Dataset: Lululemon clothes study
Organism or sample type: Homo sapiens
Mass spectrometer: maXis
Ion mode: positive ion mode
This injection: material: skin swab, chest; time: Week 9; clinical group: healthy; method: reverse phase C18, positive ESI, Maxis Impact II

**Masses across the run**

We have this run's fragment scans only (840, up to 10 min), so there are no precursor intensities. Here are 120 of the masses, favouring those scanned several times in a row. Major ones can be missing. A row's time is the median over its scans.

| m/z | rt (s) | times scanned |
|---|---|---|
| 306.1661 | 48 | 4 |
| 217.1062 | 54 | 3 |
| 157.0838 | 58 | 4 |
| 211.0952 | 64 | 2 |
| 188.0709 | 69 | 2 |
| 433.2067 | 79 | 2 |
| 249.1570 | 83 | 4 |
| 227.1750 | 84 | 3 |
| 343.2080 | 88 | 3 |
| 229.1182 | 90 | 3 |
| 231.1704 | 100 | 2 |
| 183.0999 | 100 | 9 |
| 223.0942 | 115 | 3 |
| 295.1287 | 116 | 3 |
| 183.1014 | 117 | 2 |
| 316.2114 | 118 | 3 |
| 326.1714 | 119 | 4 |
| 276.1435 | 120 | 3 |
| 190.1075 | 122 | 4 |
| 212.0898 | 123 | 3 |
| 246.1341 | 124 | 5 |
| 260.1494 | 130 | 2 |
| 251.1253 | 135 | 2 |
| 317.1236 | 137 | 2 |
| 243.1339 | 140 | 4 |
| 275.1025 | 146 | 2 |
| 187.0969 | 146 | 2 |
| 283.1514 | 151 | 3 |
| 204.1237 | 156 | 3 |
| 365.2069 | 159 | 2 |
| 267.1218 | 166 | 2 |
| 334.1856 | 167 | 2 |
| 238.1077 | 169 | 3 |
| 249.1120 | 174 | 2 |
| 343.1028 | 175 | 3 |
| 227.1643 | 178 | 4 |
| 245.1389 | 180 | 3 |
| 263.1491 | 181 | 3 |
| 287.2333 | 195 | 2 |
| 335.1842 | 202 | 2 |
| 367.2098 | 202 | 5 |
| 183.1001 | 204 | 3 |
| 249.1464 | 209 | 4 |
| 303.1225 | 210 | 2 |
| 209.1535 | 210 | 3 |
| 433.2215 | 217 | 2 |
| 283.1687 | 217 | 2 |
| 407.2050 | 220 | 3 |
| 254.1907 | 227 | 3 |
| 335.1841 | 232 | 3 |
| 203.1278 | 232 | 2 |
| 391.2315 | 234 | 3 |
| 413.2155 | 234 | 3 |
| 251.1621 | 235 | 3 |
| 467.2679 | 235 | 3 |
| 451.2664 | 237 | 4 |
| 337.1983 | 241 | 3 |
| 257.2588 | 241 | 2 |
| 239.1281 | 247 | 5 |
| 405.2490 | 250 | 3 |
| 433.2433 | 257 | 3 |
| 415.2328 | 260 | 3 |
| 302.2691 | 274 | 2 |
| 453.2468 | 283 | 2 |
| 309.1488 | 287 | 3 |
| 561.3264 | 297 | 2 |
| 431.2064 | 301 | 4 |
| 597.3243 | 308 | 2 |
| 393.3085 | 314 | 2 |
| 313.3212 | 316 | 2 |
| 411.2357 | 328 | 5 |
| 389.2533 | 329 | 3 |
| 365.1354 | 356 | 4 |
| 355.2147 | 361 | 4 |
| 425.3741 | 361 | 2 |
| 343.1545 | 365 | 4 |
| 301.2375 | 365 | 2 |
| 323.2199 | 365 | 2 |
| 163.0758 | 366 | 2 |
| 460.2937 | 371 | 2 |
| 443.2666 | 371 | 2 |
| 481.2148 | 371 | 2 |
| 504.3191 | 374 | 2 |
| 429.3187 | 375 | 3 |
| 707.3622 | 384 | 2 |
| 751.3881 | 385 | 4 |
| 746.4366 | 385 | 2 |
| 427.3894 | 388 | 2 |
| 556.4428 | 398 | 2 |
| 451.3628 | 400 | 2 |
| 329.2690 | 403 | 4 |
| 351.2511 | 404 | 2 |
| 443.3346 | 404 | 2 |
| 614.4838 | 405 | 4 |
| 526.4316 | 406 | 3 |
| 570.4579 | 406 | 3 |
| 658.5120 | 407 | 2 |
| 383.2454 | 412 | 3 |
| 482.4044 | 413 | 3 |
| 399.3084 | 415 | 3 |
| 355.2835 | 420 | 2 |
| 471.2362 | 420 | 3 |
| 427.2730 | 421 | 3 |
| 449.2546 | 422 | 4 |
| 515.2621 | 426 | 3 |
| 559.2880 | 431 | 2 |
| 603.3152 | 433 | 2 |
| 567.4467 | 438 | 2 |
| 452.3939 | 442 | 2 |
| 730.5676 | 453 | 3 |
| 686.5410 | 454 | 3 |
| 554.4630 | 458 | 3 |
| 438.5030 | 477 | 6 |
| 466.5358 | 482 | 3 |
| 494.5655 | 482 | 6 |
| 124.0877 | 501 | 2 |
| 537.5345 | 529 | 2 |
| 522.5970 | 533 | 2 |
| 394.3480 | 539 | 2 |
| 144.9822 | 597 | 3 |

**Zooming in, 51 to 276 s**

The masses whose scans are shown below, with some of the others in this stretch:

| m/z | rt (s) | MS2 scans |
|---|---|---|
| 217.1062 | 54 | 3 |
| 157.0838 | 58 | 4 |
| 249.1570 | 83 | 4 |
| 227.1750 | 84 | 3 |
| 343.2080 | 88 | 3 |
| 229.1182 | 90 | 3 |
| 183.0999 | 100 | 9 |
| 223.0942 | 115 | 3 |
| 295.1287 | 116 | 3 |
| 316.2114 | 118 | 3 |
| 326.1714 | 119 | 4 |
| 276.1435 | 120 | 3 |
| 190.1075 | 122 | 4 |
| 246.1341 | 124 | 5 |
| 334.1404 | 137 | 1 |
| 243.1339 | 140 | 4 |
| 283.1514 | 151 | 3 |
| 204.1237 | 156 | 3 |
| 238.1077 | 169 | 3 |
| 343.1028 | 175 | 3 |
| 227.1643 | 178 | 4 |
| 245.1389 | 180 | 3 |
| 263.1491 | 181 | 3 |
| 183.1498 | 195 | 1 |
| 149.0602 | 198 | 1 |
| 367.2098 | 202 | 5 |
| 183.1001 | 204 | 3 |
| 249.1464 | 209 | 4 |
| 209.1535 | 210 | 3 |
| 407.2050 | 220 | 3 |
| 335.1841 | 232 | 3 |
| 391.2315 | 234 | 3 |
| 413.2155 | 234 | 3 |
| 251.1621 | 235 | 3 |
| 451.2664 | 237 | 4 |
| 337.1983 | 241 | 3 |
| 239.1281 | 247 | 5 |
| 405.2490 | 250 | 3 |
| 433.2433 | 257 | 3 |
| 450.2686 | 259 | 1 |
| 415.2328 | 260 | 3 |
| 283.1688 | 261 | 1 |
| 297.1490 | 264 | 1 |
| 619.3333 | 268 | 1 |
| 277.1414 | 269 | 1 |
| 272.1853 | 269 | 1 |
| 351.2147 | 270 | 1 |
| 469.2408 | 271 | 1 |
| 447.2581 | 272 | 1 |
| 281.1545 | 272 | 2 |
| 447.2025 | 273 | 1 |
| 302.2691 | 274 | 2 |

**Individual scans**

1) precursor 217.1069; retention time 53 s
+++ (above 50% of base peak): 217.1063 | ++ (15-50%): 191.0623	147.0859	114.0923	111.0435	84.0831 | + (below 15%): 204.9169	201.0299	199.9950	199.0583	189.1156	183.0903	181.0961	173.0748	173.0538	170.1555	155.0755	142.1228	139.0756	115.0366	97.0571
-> Best ion formula, uncertain: C10H17O5+. A better scan would help confirm this. Much of the strong signal is not assigned to this ion.

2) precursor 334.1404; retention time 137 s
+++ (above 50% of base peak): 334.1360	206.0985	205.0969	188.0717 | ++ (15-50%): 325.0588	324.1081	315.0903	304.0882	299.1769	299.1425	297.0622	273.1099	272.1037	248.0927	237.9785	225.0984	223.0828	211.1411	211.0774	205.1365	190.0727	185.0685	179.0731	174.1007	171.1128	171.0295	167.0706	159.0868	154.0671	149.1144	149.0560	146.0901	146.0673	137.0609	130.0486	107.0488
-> Tentatively Golotimod, NC(CCC(=O)NC(Cc1c[nH]c2ccccc12)C(=O)O)C(=O)O or a related isomer (C16H19N3O5, [M+H]+).
Chance of each structure for C16H19N3O5 [M+H]+:
Golotimod, NC(CCC(=O)NC(Cc1c[nH]c2ccccc12)C(=O)O)C(=O)O (32%)
not listed (68%)

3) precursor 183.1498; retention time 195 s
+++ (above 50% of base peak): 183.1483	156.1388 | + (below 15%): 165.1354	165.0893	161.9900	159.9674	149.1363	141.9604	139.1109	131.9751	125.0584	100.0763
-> Assigned product ions: 156.1388 C9H18NO+, 139.1109 C9H15O+, 100.0763 C5H10NO+. Ion C10H19N2O+, likely [M+H]+ of C10H18N2O; structure open.

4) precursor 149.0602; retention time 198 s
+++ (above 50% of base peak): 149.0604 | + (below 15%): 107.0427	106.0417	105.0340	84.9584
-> Best ion formula, uncertain: C9H9O2+. Possibly formed in the source.

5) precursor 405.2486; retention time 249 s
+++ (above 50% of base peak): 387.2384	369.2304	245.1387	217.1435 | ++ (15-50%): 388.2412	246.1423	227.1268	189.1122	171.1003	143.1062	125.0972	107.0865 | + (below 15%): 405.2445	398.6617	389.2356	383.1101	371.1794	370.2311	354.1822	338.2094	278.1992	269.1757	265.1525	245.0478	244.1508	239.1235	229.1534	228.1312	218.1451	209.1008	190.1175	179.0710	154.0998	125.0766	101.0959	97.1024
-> Composition C20H37O8+; not identified further.

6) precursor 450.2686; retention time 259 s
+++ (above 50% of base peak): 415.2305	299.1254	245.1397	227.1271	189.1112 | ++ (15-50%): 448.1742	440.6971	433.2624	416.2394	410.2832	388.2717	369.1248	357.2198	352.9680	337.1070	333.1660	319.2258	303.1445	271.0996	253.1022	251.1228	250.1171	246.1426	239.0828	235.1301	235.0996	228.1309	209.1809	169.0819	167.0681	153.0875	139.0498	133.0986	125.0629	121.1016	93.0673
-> Composition C21H40NO9+; not identified further. A better scan would help confirm this.

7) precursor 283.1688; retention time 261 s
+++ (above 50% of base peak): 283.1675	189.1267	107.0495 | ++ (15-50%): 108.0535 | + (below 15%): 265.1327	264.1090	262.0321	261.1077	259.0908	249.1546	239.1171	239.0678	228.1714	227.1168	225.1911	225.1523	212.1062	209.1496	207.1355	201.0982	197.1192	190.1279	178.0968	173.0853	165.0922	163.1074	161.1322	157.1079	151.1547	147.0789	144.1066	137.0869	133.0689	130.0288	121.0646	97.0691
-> Fragment formulas: 189.1267 C13H17O+, 107.0495 C7H7O+. Ion C19H23O2+, likely [M+H]+ of C19H22O2; structure open.

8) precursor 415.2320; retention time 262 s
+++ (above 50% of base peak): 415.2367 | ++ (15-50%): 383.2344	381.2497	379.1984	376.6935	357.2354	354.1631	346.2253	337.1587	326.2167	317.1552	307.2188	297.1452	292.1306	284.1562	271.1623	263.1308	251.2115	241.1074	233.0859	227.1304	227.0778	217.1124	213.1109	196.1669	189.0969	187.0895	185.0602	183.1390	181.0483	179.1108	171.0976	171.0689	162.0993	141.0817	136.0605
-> Best ion formula, uncertain: C21H35O8+. A better scan would help confirm this. Much of the strong signal is not assigned to this ion.

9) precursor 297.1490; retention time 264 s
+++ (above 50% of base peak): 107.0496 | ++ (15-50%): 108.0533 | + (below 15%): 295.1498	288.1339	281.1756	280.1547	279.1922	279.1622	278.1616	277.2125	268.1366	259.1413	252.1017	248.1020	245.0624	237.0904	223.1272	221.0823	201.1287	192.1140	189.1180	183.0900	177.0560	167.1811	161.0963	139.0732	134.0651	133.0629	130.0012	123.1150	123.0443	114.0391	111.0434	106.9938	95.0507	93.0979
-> Ion C19H21O3+, likely [M+H]+ of C19H20O3; structure open.
Chance of each structure for C19H20O3 [M+H]+:
Platyphyllenone, O=C(C=CCCc1ccc(O)cc1)CCc1ccc(O)cc1 (19%)
not listed (81%)

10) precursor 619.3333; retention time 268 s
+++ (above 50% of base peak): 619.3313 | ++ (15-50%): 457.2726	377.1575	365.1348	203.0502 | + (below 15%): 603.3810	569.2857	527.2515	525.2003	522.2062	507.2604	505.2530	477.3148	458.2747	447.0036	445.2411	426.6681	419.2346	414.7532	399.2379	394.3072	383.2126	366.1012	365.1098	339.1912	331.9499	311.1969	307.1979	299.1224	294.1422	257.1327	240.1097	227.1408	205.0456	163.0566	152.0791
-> Best ion formula, uncertain: C28H52NaO13+. This ion alone may not settle the call.

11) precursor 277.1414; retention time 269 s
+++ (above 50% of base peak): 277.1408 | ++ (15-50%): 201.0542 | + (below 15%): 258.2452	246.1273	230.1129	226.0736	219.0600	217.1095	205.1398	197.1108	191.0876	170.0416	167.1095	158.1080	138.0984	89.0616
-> Composition C14H22NaO4+; not identified further. This ion alone may not settle the call.

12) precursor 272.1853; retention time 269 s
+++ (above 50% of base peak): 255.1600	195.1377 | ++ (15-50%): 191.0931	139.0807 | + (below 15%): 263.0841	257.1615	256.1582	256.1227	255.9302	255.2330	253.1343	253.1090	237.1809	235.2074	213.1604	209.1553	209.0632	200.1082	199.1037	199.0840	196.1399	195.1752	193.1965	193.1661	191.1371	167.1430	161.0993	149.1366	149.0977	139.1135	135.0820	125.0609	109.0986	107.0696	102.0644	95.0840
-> Best ion formula, uncertain: C14H26NO4+.

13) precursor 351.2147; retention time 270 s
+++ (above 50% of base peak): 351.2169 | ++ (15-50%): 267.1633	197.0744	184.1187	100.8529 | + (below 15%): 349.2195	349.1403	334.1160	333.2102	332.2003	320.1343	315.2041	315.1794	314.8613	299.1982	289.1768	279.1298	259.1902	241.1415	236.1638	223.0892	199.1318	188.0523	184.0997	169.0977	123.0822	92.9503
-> Best ion formula, uncertain: C20H31O5+. A better scan would help confirm this. Much of the strong signal is not assigned to this ion.

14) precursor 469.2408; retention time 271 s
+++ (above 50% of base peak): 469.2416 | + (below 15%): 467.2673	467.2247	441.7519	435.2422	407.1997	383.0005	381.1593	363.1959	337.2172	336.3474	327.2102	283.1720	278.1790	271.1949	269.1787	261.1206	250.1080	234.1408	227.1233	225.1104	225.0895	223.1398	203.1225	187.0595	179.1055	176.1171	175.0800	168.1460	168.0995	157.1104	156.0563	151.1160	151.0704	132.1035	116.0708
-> Best ion formula, uncertain: C22H38NaO9+. This ion alone may not settle the call.

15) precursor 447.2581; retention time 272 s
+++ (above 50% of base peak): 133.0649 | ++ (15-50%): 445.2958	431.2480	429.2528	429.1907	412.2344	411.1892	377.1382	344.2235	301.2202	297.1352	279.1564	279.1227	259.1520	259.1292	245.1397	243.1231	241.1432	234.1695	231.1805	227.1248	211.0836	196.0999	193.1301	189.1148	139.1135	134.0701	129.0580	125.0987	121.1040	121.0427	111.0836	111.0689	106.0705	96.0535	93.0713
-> Composition C22H39O9+; not identified further. A better scan would help confirm this. Much of the strong signal is not assigned to this ion.

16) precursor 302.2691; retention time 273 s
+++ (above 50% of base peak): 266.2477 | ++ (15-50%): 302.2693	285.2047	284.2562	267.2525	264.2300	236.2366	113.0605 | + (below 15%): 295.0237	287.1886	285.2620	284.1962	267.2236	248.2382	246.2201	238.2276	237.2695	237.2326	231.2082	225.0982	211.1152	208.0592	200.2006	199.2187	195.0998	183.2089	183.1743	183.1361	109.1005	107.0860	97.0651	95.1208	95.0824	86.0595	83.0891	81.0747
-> Best ion formula, uncertain: C17H36NO3+.

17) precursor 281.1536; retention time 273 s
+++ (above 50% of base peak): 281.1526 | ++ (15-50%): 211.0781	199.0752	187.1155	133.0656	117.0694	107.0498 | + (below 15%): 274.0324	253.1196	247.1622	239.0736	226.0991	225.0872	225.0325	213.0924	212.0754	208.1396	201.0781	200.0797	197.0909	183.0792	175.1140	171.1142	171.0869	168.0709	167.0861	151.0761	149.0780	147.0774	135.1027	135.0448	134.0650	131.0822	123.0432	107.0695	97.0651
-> Best ion formula, uncertain: C19H21O2+. A better scan would help confirm this.

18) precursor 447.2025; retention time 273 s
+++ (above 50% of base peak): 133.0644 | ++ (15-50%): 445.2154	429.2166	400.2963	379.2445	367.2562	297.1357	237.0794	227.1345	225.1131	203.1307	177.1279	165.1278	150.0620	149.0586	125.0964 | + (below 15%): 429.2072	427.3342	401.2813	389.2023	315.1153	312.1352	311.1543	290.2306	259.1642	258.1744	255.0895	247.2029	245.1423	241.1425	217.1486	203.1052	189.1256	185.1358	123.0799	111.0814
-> Best ion formula, uncertain: C24H31O8+. A better scan would help confirm this.

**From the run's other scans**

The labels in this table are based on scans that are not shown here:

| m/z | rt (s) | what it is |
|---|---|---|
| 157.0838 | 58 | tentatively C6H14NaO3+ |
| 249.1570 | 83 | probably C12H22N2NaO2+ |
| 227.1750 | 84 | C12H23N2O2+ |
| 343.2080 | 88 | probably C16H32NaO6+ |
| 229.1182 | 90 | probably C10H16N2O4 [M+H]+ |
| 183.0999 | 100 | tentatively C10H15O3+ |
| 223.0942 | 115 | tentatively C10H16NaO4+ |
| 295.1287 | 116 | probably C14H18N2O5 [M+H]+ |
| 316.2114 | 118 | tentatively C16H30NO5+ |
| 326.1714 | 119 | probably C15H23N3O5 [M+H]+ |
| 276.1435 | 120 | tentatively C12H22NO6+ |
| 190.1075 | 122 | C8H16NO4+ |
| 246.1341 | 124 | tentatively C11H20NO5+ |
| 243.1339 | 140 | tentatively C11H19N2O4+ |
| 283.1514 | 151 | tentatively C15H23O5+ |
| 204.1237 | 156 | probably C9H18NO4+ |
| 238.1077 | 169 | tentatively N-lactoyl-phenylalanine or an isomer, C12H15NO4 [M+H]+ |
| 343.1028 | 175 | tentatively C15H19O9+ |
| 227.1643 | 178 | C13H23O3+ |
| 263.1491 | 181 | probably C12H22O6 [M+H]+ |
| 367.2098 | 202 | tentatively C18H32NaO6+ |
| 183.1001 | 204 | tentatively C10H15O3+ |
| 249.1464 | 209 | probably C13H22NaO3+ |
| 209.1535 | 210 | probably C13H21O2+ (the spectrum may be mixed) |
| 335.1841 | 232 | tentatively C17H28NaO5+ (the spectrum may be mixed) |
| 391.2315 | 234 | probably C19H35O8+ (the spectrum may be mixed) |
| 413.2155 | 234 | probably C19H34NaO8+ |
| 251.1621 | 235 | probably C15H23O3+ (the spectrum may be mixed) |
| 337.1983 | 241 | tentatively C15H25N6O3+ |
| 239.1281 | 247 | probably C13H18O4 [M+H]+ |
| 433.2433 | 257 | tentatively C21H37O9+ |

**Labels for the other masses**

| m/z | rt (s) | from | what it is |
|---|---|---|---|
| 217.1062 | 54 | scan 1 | tentatively C10H17O5+ (the spectrum may be mixed) |
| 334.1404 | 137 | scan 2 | tentatively Golotimod or an isomer, C16H19N3O5 [M+H]+ |
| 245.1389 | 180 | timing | probably [M+H-H2O]+ of the molecule that gives 263.1491 (C12H22O6) |
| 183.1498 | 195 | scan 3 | probably C10H18N2O [M+H]+ |
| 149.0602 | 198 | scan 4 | tentatively C9H9O2+ |
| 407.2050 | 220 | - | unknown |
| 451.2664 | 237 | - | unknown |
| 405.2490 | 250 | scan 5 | C20H37O8+ |
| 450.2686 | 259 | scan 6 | probably C21H40NO9+ |
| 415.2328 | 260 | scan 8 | tentatively C21H35O8+ (the spectrum may be mixed) |
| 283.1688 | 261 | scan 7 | probably C19H22O2 [M+H]+ |
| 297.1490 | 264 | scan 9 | probably C19H20O3 [M+H]+ |
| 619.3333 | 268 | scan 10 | tentatively C28H52NaO13+ |
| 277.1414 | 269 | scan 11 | probably C14H22NaO4+ |
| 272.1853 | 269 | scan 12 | tentatively C14H26NO4+ |
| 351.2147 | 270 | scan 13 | tentatively C20H31O5+ (the spectrum may be mixed) |
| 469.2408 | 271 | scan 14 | tentatively C22H38NaO9+ |
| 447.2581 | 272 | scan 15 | probably C22H39O9+ (the spectrum may be mixed) |
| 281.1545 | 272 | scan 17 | tentatively C19H21O2+ |
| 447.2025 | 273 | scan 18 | tentatively C24H31O8+ |
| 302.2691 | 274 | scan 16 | tentatively C17H36NO3+ |

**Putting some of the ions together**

- At 181 s, 2 masses probably come from one molecule, C12H22O6: 263.1491 [M+H]+ and 245.1389 [M+H-H2O]+.